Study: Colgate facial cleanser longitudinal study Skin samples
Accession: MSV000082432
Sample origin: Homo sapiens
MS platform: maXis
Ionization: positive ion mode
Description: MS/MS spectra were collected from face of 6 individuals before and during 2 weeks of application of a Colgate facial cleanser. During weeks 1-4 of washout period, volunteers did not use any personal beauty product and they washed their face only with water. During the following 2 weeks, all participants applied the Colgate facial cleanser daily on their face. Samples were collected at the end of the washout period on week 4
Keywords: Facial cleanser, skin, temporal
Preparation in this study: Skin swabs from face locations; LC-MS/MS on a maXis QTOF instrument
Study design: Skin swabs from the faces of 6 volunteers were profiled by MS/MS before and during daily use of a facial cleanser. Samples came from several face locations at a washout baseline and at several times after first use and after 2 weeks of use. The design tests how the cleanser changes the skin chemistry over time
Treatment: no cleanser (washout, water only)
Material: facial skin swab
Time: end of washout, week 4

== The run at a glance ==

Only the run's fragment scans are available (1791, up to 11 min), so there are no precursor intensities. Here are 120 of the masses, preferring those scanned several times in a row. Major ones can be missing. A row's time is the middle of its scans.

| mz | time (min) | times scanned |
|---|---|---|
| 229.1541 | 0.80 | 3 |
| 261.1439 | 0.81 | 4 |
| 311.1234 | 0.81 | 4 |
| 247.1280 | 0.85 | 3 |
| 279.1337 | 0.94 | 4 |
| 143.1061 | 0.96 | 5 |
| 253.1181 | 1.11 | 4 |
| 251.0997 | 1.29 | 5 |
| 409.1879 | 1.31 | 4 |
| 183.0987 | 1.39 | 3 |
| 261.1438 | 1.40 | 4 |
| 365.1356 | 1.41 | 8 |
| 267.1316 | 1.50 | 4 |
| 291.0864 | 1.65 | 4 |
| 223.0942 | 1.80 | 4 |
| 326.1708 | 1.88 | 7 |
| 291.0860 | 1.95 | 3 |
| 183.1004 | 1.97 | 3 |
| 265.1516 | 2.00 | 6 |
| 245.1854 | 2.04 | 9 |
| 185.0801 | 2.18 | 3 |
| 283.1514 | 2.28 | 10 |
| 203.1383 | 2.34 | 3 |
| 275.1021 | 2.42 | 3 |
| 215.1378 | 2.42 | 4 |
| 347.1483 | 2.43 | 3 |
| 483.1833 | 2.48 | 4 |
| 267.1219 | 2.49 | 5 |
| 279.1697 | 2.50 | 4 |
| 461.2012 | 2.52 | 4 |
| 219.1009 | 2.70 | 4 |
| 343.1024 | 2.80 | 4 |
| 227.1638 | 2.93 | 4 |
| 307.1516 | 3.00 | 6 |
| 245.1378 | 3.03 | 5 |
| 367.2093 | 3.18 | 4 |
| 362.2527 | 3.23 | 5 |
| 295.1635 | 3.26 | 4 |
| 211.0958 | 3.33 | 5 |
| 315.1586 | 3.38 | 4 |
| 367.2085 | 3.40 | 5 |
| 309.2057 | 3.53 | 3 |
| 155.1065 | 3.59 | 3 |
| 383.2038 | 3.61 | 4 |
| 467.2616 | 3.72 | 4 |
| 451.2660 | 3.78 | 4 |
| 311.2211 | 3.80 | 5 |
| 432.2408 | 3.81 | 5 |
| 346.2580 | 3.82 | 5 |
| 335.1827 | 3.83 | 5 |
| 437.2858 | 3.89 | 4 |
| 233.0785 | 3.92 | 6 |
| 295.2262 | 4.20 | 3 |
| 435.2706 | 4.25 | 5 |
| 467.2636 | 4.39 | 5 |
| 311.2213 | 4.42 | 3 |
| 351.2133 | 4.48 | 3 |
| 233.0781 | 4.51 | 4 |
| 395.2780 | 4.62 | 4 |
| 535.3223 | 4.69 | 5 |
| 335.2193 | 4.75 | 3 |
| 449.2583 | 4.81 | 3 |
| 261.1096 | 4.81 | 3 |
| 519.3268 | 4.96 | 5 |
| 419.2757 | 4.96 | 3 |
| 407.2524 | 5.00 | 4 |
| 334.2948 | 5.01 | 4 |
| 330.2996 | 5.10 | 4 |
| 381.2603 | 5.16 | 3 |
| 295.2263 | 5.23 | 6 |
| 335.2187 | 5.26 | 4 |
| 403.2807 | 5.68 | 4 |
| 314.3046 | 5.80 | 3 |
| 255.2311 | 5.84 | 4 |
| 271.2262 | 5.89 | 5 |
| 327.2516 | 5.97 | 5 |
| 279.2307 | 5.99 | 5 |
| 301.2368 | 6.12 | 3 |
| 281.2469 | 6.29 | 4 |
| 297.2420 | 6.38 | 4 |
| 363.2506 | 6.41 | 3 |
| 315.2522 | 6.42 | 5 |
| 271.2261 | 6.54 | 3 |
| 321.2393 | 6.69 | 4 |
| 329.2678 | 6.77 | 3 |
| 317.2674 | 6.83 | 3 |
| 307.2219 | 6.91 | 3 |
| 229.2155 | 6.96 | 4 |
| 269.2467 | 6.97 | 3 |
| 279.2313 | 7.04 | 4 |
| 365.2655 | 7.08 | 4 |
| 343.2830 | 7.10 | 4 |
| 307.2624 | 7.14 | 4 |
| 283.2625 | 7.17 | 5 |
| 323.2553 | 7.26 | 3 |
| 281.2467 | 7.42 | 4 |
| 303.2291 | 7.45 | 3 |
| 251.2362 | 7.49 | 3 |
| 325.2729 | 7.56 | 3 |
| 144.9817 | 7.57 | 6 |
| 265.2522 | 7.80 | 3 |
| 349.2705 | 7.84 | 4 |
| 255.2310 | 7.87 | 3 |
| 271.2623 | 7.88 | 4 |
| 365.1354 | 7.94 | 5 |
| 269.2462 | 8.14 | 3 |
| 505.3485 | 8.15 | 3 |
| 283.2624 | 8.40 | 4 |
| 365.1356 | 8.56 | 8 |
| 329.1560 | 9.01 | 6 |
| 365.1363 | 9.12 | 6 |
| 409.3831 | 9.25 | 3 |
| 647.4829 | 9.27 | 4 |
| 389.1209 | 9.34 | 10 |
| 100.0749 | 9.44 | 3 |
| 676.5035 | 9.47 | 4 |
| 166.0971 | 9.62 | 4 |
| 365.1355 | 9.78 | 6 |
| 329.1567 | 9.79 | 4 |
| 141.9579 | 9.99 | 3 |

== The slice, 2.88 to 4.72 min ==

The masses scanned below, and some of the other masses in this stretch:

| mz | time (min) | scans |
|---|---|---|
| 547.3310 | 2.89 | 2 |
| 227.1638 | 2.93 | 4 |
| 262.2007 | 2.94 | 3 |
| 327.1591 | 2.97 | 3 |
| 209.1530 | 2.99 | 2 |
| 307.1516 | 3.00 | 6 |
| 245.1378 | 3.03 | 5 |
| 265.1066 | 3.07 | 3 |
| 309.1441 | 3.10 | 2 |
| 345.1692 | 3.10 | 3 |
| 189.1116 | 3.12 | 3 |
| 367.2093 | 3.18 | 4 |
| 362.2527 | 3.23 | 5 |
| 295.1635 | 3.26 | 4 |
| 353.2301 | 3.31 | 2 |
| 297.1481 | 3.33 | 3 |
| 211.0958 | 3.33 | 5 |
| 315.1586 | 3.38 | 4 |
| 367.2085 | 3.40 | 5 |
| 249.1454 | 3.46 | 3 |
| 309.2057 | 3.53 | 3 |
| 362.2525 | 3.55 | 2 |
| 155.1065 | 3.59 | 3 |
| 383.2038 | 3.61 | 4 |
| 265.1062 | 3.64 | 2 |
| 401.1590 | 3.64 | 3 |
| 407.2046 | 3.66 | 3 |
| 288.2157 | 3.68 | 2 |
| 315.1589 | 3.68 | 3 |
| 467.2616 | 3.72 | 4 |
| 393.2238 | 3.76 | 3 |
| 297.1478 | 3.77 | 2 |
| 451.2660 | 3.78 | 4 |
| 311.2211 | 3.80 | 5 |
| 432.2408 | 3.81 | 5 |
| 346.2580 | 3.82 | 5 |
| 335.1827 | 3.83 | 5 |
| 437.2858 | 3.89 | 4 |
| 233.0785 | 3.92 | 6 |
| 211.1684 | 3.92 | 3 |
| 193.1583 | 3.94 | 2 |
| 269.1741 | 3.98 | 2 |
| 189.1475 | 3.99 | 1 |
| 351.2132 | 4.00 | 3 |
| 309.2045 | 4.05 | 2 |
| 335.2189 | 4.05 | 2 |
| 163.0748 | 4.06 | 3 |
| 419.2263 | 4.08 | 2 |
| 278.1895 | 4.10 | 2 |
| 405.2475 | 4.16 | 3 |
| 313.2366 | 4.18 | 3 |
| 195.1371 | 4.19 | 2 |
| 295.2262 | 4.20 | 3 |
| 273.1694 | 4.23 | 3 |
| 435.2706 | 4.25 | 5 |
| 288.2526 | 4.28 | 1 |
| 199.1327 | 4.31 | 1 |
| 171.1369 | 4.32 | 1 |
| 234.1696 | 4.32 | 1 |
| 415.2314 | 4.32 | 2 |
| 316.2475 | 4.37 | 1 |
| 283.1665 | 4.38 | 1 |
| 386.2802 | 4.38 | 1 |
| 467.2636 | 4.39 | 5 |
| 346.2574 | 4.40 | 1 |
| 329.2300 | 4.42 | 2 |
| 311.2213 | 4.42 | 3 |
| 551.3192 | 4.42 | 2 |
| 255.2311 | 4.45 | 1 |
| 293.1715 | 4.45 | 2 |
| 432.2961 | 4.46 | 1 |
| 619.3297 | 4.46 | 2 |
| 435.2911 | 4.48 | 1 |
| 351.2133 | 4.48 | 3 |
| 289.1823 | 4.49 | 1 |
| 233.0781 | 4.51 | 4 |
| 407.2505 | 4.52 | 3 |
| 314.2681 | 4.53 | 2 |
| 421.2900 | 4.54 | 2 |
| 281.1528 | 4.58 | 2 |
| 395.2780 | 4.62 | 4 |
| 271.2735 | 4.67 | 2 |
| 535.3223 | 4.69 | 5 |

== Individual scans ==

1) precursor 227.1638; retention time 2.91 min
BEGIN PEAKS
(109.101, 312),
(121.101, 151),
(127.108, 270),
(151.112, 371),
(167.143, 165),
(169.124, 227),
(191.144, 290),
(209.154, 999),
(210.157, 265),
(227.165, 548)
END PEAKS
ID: Likely formula C13H22O3 ([M+H]+, ion C13H23O3+).
Peak formulas, by exact mass: 109.101: C8H13+ | 121.101: C9H13+ | 151.112: C10H15O+ loss of C3H8O2 | 167.143: C11H19O+ loss of C2H4O2 | 191.144: C13H19O+ loss of 2 H2O | 209.154: C13H21O2+ loss of H2O | 227.165: C13H23O3+ (precursor)

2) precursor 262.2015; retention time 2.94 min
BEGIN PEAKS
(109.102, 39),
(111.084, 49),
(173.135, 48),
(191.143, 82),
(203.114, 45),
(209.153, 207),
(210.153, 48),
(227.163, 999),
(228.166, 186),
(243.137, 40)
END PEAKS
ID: Likely formula C13H24O4 ([M+NH4]+, ion C13H28NO4+).
Peak formulas, by exact mass: 191.143: C13H19O+ | 209.153: C13H21O2+ loss of 2 H2O + NH3 | 227.163: C13H23O3+ loss of H2O + NH3

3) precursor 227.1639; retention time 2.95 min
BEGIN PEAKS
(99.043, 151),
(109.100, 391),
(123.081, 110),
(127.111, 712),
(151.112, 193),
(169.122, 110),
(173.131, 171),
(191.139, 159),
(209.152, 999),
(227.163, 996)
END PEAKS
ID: Elutes with scan 2, and the two masses fit one molecule, C13H24O4, as [M+NH4]+ there and [M+H-H2O]+ here. So this ion is probably C13H23O3+.
Peak formulas, by exact mass: 99.043: C5H7O2+ | 109.100: C8H13+ | 123.081: C8H11O+ | 127.111: C8H15O+ | 151.112: C10H15O+ loss of C3H8O2 | 169.122: C10H17O2+ loss of C3H6O | 209.152: C13H21O2+ loss of H2O | 227.163: C13H23O3+ (precursor)

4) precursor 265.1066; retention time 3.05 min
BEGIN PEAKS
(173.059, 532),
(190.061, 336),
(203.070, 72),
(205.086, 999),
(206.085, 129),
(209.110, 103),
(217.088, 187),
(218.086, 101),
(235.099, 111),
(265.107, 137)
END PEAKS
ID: The ion is C14H17O5+.
Peak formulas, by exact mass: 173.059: C11H9O2+ loss of C3H8O3 | 203.070: C12H11O3+ loss of C2H6O2 | 205.086: C12H13O3+ loss of C2H4O2 | 265.107: C14H17O5+ (precursor)

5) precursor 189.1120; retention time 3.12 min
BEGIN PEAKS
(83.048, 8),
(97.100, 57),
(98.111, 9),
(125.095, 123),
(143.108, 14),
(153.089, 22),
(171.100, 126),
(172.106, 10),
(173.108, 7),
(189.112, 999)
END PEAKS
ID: Level 2: Azelaic acid | C9H16O4 | [M+H]+ | O=C(O)CCCCCCCC(=O)O Lipid shorthand: FA 9:1;O2. Class: Fatty Acyls.
Peak formulas, by exact mass: 83.048: C5H7O+ | 97.100: C7H13+ loss of C2H4O4 | 125.095: C8H13O+ loss of CH2O2 + H2O | 171.100: C9H15O3+ loss of H2O | 189.112: C9H17O4+ (precursor)

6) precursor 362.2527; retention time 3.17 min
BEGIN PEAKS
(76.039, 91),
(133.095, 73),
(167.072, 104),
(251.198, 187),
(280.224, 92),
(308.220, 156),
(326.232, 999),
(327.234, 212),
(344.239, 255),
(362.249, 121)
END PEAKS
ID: Likely formula C18H35NO6 ([M+H]+, ion C18H36NO6+). Likely class: Carboxylic acids and derivatives.
Peak formulas, by exact mass: 76.039: C2H6NO2+ | 280.224: C17H30NO2+ | 308.220: C18H30NO3+ loss of 3 H2O | 326.232: C18H32NO4+ loss of 2 H2O | 362.249: C18H36NO6+ (precursor)
Possible structures for C18H35NO6 [M+H]+ (probability): O=C(O)CNC(=O)CCCCCCCC(O)C(O)CCCCCCO (in silico), p=17% | none of these, p=83%

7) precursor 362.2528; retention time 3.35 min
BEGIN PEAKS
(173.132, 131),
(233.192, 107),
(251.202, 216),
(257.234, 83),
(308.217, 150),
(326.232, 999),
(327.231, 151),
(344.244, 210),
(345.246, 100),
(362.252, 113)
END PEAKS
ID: Likely formula C18H35NO6 ([M+H]+, ion C18H36NO6+).
Peak formulas, by exact mass: 173.132: C13H17+ | 251.202: C16H27O2+ | 326.232: C18H32NO4+ loss of 2 H2O | 344.244: C18H34NO5+ loss of H2O
Possible structures for C18H35NO6 [M+H]+ (probability): O=C(O)CNC(=O)CCCCCCCC(O)C(O)CCCCCCO (in silico), p=17% | none of these, p=83%

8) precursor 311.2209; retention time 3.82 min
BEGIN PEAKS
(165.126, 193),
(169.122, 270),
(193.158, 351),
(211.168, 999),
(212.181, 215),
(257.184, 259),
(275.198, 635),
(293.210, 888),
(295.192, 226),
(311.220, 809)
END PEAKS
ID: The ion is C18H31O4+.
Peak formulas, by exact mass: 169.122: C10H17O2+ | 193.158: C13H21O+ | 211.168: C13H23O2+ | 275.198: C18H27O2+ loss of 2 H2O | 293.210: C18H29O3+ loss of H2O | 295.192: C17H27O4+ loss of CH4 | 311.220: C18H31O4+ (precursor)

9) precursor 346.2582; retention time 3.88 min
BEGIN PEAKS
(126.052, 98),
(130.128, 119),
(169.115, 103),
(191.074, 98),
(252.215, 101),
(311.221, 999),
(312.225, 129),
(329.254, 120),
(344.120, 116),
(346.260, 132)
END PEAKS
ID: The ion is C18H36NO5+. This scan alone may not settle the call.
Peak formulas, by exact mass: 311.221: C18H31O4+ loss of H2O + NH3 | 346.260: C18H36NO5+ (precursor)

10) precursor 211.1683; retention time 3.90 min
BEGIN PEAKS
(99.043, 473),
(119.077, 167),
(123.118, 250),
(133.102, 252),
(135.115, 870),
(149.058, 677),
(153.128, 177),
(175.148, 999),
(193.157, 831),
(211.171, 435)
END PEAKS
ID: Likely formula C13H22O2 ([M+H]+, ion C13H23O2+).
Peak formulas, by exact mass: 99.043: C5H7O2+ | 123.118: C9H15+ loss of C4H8O2 | 133.102: C10H13+ | 153.128: C10H17O+ loss of C3H6O | 175.148: C13H19+ loss of 2 H2O | 193.157: C13H21O+ loss of H2O | 211.171: C13H23O2+ (precursor)
Possible structures for C13H22O2 [M+H]+ (probability): Octahydro-2,5,5,8a-tetramethyl-7H-1-benzopyran-7-one, CC1CCC2C(C)(C)CC(=O)CC2(C)O1, p=5% | CC(C)C1CCC2(C)OC(=O)C(C)C2C1, p=4% | 6-methyl-2-(2-oxopropyl)-3-propan-2-ylcyclohexan-1-one, CC(=O)CC1C(=O)C(C)CCC1C(C)C, p=4% | none of these, p=87%

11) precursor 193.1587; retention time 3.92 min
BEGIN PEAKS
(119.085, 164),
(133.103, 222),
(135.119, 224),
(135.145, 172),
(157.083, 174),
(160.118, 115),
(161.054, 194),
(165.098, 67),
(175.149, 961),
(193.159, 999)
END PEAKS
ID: Elutes with scan 10, and the two masses fit one molecule, C13H22O2, as [M+H]+ there and [M+H-H2O]+ here. So this ion is probably C13H21O+.
Peak formulas, by exact mass: 119.085: C9H11+ loss of C4H10O | 175.149: C13H19+ loss of H2O | 193.159: C13H21O+ (precursor)

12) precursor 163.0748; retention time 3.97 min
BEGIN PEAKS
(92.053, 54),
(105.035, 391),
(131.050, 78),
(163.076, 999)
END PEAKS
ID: Likely formula C10H10O2 ([M+H]+, ion C10H11O2+).
Peak formulas, by exact mass: 105.035: C7H5O+ loss of C3H6O | 131.050: C9H7O+ loss of CH4O | 163.076: C10H11O2+ (precursor)

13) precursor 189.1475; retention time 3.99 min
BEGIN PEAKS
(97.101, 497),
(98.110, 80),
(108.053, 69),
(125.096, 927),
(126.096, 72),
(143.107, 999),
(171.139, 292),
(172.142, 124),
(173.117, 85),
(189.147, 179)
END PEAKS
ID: The ion is C10H21O3+. Likely class: Fatty Acyls.
Peak formulas, by exact mass: 97.101: C7H13+ loss of C3H8O3 | 125.096: C8H13O+ | 143.107: C8H15O2+ loss of C2H6O | 171.139: C10H19O2+ loss of H2O | 173.117: C9H17O3+ loss of CH4 | 189.147: C10H21O3+ (precursor)

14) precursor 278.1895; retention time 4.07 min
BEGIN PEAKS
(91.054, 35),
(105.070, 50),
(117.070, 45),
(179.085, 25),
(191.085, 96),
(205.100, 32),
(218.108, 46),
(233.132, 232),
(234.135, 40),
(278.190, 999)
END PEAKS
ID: The ion is C20H24N+. Likely class: Dibenzocycloheptenes.
Peak formulas, by exact mass: 91.054: C7H7+ | 105.070: C8H9+ | 117.070: C9H9+ | 179.085: C14H11+ loss of C6H13N | 191.085: C15H11+ loss of C5H13N | 205.100: C16H13+ loss of C4H11N | 233.132: C18H17+ loss of C2H7N | 278.190: C20H24N+ (precursor)

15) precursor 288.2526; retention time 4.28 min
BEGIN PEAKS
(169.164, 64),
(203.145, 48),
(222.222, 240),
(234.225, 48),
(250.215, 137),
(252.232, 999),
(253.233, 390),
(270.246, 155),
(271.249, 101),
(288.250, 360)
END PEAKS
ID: The ion is C16H34NO3+. This scan alone may not settle the call.
Peak formulas, by exact mass: 222.222: C15H28N+ | 252.232: C16H30NO+ loss of 2 H2O | 288.250: C16H34NO3+ (precursor)

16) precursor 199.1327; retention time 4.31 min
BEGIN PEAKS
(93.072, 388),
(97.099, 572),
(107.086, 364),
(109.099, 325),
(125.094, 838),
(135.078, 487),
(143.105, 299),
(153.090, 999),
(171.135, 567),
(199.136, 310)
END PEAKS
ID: The ion is C11H19O3+. This scan alone may not settle the call. Some main peaks are unassigned, so the spectrum may be mixed.

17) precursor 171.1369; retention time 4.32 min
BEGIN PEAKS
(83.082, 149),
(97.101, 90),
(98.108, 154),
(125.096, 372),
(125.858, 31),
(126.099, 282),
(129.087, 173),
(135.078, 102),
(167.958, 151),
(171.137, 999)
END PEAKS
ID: A weak lead: FA 8:1 ethyl ester, C10H18O2, [M+H]+.

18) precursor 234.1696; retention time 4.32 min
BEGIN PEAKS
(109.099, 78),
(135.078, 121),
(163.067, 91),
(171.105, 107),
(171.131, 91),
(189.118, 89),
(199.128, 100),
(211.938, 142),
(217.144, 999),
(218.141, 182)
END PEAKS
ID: [M+NH4]+ of C11H20O4; best candidate, uncertain: azelaic acid monoethyl ester, CCOC(=O)CCCCCCCC(=O)O. This scan alone may not settle the call.
Peak formulas, by exact mass: 217.144: C11H21O4+ loss of NH3
Possible structures for C11H20O4 [M+NH4]+ (probability): azelaic acid monoethyl ester, CCOC(=O)CCCCCCCC(=O)O, p=62% | none of these, p=38%

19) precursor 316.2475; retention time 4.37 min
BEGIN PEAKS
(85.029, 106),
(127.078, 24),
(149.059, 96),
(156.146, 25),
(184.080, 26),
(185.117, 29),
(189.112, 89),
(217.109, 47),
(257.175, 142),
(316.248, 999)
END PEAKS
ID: Tentative composition C17H34NO4+. Likely class: Fatty Acyls.
Peak formulas, by exact mass: 85.029: C4H5O2+ | 149.059: C9H9O2+ | 185.117: C10H17O3+ | 189.112: C9H17O4+ | 257.175: C14H25O4+ loss of C3H9N | 316.248: C17H34NO4+ (precursor)

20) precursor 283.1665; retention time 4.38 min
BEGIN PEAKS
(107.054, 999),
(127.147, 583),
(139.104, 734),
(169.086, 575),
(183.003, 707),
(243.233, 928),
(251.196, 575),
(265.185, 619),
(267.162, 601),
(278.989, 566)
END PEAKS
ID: The ion is C19H23O2+. This scan alone may not settle the call. Some main peaks are unassigned, so the spectrum may be mixed.

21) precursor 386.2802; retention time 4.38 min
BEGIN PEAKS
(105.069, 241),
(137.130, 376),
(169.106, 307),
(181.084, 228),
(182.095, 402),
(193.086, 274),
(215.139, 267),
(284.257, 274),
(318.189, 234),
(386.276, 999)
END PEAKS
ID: Tentative composition C23H36N3O2+. This scan alone may not settle the call. Some main peaks are unassigned, so the spectrum may be mixed.

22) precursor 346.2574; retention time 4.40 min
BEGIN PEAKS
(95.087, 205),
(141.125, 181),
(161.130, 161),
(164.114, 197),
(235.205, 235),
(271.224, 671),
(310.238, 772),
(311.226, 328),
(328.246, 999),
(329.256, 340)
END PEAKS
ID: Tentative composition C18H36NO5+.
Peak formulas, by exact mass: 235.205: C16H27O+ | 271.224: C16H31O3+ loss of C2H5NO2 | 310.238: C18H32NO3+ loss of 2 H2O | 328.246: C18H34NO4+ loss of H2O
Possible structures for C18H35NO5 [M+H]+ (probability): Broussonetine C, O=C(CCCO)CCCCCCCCCC1NC(CO)C(O)C1O, p=18% | Broussonetine D, O=C(CCCCO)CCCCCCCCC1NC(CO)C(O)C1O, p=14% | none of these, p=68%

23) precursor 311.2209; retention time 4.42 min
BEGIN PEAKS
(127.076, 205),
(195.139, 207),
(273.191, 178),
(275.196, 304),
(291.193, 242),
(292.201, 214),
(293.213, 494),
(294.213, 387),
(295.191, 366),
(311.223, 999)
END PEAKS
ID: Likely formula C18H30O4 ([M+H]+, ion C18H31O4+).

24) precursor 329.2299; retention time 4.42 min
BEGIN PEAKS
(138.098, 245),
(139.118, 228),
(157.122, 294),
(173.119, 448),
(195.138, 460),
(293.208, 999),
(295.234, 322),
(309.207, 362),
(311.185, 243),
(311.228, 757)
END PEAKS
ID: Tentative composition C18H33O5+. This scan alone may not settle the call. Some main peaks are unassigned, so the spectrum may be mixed.

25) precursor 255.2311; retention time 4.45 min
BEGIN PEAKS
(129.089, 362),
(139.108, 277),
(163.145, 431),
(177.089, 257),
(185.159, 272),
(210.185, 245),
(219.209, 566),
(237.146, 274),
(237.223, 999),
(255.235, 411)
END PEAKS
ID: Likely formula C16H30O2 ([M+H]+, ion C16H31O2+). Some main peaks are unassigned, so the spectrum may be mixed.

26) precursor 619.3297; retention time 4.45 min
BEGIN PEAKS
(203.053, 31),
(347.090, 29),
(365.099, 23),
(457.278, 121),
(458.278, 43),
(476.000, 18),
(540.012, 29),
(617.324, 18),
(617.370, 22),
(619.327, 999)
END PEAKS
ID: Tentative composition C28H52NaO13+. This ion alone may not settle the call.

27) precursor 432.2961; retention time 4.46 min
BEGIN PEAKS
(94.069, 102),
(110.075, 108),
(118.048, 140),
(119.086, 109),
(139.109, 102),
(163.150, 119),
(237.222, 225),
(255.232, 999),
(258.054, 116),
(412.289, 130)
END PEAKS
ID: Mass differences fit HF to 412.289. By mass alone: 119.086 C9H11+, 118.048 C4H8NO3+.

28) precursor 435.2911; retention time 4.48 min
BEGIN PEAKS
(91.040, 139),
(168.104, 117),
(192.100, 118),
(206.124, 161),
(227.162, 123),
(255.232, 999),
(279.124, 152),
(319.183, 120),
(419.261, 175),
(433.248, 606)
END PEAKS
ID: Tentative composition C22H43O8+. This scan alone may not settle the call.

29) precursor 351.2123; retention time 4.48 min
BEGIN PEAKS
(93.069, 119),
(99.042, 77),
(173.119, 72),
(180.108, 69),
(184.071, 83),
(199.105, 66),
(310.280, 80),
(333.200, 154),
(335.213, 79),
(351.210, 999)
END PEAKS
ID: Mass differences fit H2O to 333.200.

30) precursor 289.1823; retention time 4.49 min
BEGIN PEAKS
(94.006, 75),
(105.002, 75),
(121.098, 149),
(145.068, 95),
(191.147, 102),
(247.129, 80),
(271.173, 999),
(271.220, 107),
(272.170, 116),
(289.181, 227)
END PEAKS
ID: Likely formula C15H28O3S ([M+H]+, ion C15H29O3S+). This scan alone may not settle the call.
Peak formulas, by exact mass: 145.068: C7H13OS+ | 191.147: C10H23OS+ loss of C5H6O2 | 271.173: C15H27O2S+ loss of H2O | 289.181: C15H29O3S+ (precursor)

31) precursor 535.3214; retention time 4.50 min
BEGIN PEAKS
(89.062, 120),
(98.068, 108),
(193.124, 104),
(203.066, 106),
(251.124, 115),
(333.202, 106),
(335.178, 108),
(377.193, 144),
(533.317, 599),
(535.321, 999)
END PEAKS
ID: No confident match or formula.

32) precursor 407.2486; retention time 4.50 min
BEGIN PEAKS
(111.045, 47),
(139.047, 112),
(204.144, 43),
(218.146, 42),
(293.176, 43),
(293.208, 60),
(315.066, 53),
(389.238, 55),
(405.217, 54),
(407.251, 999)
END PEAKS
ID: Mass differences fit H2O to 389.238. By mass alone: 111.045 C6H7O2+.

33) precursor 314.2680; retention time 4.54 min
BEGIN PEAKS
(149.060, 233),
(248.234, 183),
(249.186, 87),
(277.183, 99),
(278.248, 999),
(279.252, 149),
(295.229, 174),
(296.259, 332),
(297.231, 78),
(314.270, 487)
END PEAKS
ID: Likely formula C18H35NO3 ([M+H]+, ion C18H36NO3+).
Peak formulas, by exact mass: 278.248: C18H32NO+ loss of 2 H2O | 296.259: C18H34NO2+ loss of H2O | 314.270: C18H36NO3+ (precursor)

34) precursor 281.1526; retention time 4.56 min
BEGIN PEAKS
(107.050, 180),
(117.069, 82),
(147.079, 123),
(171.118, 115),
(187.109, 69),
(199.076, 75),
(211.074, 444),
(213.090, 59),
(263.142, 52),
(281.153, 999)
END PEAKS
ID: The ion is C19H21O2+.
Peak formulas, by exact mass: 107.050: C7H7O+ | 117.069: C9H9+ | 147.079: C10H11O+ | 171.118: C13H15+ | 199.076: C13H11O2+ loss of C6H10 | 211.074: C14H11O2+ loss of C5H10 | 213.090: C14H13O2+ loss of C5H8 | 263.142: C19H19O+ loss of H2O | 281.153: C19H21O2+ (precursor)

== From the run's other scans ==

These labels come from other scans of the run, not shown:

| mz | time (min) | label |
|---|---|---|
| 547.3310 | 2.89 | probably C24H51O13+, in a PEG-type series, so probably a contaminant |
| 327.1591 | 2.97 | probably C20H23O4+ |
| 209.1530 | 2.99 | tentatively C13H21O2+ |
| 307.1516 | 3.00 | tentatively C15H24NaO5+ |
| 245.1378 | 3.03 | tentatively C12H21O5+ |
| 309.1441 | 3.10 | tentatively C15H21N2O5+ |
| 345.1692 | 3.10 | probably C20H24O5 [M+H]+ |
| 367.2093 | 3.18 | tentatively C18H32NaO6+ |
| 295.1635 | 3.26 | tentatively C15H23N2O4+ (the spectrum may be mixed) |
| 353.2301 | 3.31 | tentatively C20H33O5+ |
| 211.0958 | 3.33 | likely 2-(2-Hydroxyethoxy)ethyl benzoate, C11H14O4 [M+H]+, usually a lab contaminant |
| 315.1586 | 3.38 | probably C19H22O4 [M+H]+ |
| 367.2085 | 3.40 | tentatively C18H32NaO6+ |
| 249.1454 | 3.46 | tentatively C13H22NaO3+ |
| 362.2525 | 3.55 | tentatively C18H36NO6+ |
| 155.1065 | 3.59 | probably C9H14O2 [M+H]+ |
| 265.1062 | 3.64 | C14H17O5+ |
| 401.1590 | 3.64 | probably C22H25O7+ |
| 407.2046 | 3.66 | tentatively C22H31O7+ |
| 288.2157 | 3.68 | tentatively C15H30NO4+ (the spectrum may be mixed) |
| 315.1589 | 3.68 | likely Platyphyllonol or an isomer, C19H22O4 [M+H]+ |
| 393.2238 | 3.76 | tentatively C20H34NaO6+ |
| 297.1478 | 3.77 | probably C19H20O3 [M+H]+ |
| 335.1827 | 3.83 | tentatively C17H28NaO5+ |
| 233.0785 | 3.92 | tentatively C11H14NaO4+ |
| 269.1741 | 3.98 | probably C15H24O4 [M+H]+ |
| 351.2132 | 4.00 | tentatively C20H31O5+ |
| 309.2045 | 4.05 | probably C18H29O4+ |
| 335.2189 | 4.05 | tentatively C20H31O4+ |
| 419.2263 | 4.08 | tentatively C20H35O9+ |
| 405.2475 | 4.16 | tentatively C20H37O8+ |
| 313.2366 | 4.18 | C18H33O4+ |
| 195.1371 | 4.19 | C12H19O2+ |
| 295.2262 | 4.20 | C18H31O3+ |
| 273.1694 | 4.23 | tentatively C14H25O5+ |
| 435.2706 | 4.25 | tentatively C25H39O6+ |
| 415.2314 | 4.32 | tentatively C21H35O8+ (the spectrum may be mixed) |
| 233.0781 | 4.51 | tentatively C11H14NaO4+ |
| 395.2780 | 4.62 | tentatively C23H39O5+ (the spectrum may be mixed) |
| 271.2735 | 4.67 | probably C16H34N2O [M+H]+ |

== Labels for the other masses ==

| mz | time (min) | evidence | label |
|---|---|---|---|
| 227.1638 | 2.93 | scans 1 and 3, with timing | probably [M+H-H2O]+ of the molecule that gives 262.2007 (C13H24O4) |
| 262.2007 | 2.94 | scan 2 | probably C13H24O4 [M+NH4]+ |
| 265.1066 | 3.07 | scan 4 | C14H17O5+ |
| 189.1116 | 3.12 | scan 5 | putatively Azelaic acid, C9H16O4 [M+H]+ |
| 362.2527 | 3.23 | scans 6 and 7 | probably C18H35NO6 [M+H]+ |
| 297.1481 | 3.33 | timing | probably [M+H-H2O]+ of the molecule that gives 315.1586 (C19H22O4) |
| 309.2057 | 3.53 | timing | probably [2M+H]+ of the molecule that gives 155.1065 (C9H14O2) |
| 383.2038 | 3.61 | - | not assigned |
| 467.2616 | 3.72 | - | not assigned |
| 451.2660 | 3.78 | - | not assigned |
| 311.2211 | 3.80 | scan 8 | C18H31O4+ |
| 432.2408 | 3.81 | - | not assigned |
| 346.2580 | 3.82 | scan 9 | probably C18H36NO5+ |
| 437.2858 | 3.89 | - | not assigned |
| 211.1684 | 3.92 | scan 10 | probably C13H22O2 [M+H]+ |
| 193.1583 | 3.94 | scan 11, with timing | probably [M+H-H2O]+ of the molecule that gives 211.1684 (C13H22O2) |
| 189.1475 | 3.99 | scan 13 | C10H21O3+ |
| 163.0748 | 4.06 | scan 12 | probably C10H10O2 [M+H]+ |
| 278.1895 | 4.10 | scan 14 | C20H24N+ |
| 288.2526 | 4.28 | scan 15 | probably C16H34NO3+ |
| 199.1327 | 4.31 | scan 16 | probably C11H19O3+ (the spectrum may be mixed) |
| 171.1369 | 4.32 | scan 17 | tentatively FA 8:1 ethyl ester, C10H18O2 [M+H]+ |
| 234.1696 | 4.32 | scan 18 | tentatively azelaic acid monoethyl ester, C11H20O4 [M+NH4]+ |
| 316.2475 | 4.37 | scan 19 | tentatively C17H34NO4+ |
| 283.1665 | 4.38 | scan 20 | probably C19H23O2+ (the spectrum may be mixed) |
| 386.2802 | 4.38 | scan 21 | tentatively C23H36N3O2+ (the spectrum may be mixed) |
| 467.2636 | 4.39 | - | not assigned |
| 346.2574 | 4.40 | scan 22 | tentatively C18H36NO5+ |
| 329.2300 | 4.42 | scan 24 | tentatively C18H33O5+ (the spectrum may be mixed) |
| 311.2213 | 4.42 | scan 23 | probably C18H30O4 [M+H]+ |
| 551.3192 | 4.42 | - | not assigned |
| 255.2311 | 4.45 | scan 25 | probably C16H30O2 [M+H]+ (the spectrum may be mixed) |
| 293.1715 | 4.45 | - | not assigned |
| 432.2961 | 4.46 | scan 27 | not assigned |
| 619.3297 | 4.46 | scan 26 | tentatively C28H52NaO13+ |
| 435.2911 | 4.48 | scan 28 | tentatively C22H43O8+ |
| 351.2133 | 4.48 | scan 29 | not assigned |
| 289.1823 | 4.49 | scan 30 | probably C15H28O3S [M+H]+ |
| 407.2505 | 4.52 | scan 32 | not assigned |
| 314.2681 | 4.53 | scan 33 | probably C18H35NO3 [M+H]+ |
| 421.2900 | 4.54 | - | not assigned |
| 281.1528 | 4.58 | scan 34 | C19H21O2+ |
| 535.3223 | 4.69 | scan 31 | not assigned |

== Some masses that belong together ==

- At 2.94 min, 2 masses probably come from one molecule, C13H24O4: 262.2007 [M+NH4]+ and 227.1638 [M+H-H2O]+.
- At 3.38 min, 2 masses probably come from one molecule, C19H22O4: 315.1586 [M+H]+ and 297.1481 [M+H-H2O]+.
- At 3.59 min, 2 masses probably come from one molecule, C9H14O2: 155.1065 [M+H]+ and 309.2057 [2M+H]+.
- At 3.92 min, 2 masses probably come from one molecule, C13H22O2: 211.1684 [M+H]+ and 193.1583 [M+H-H2O]+.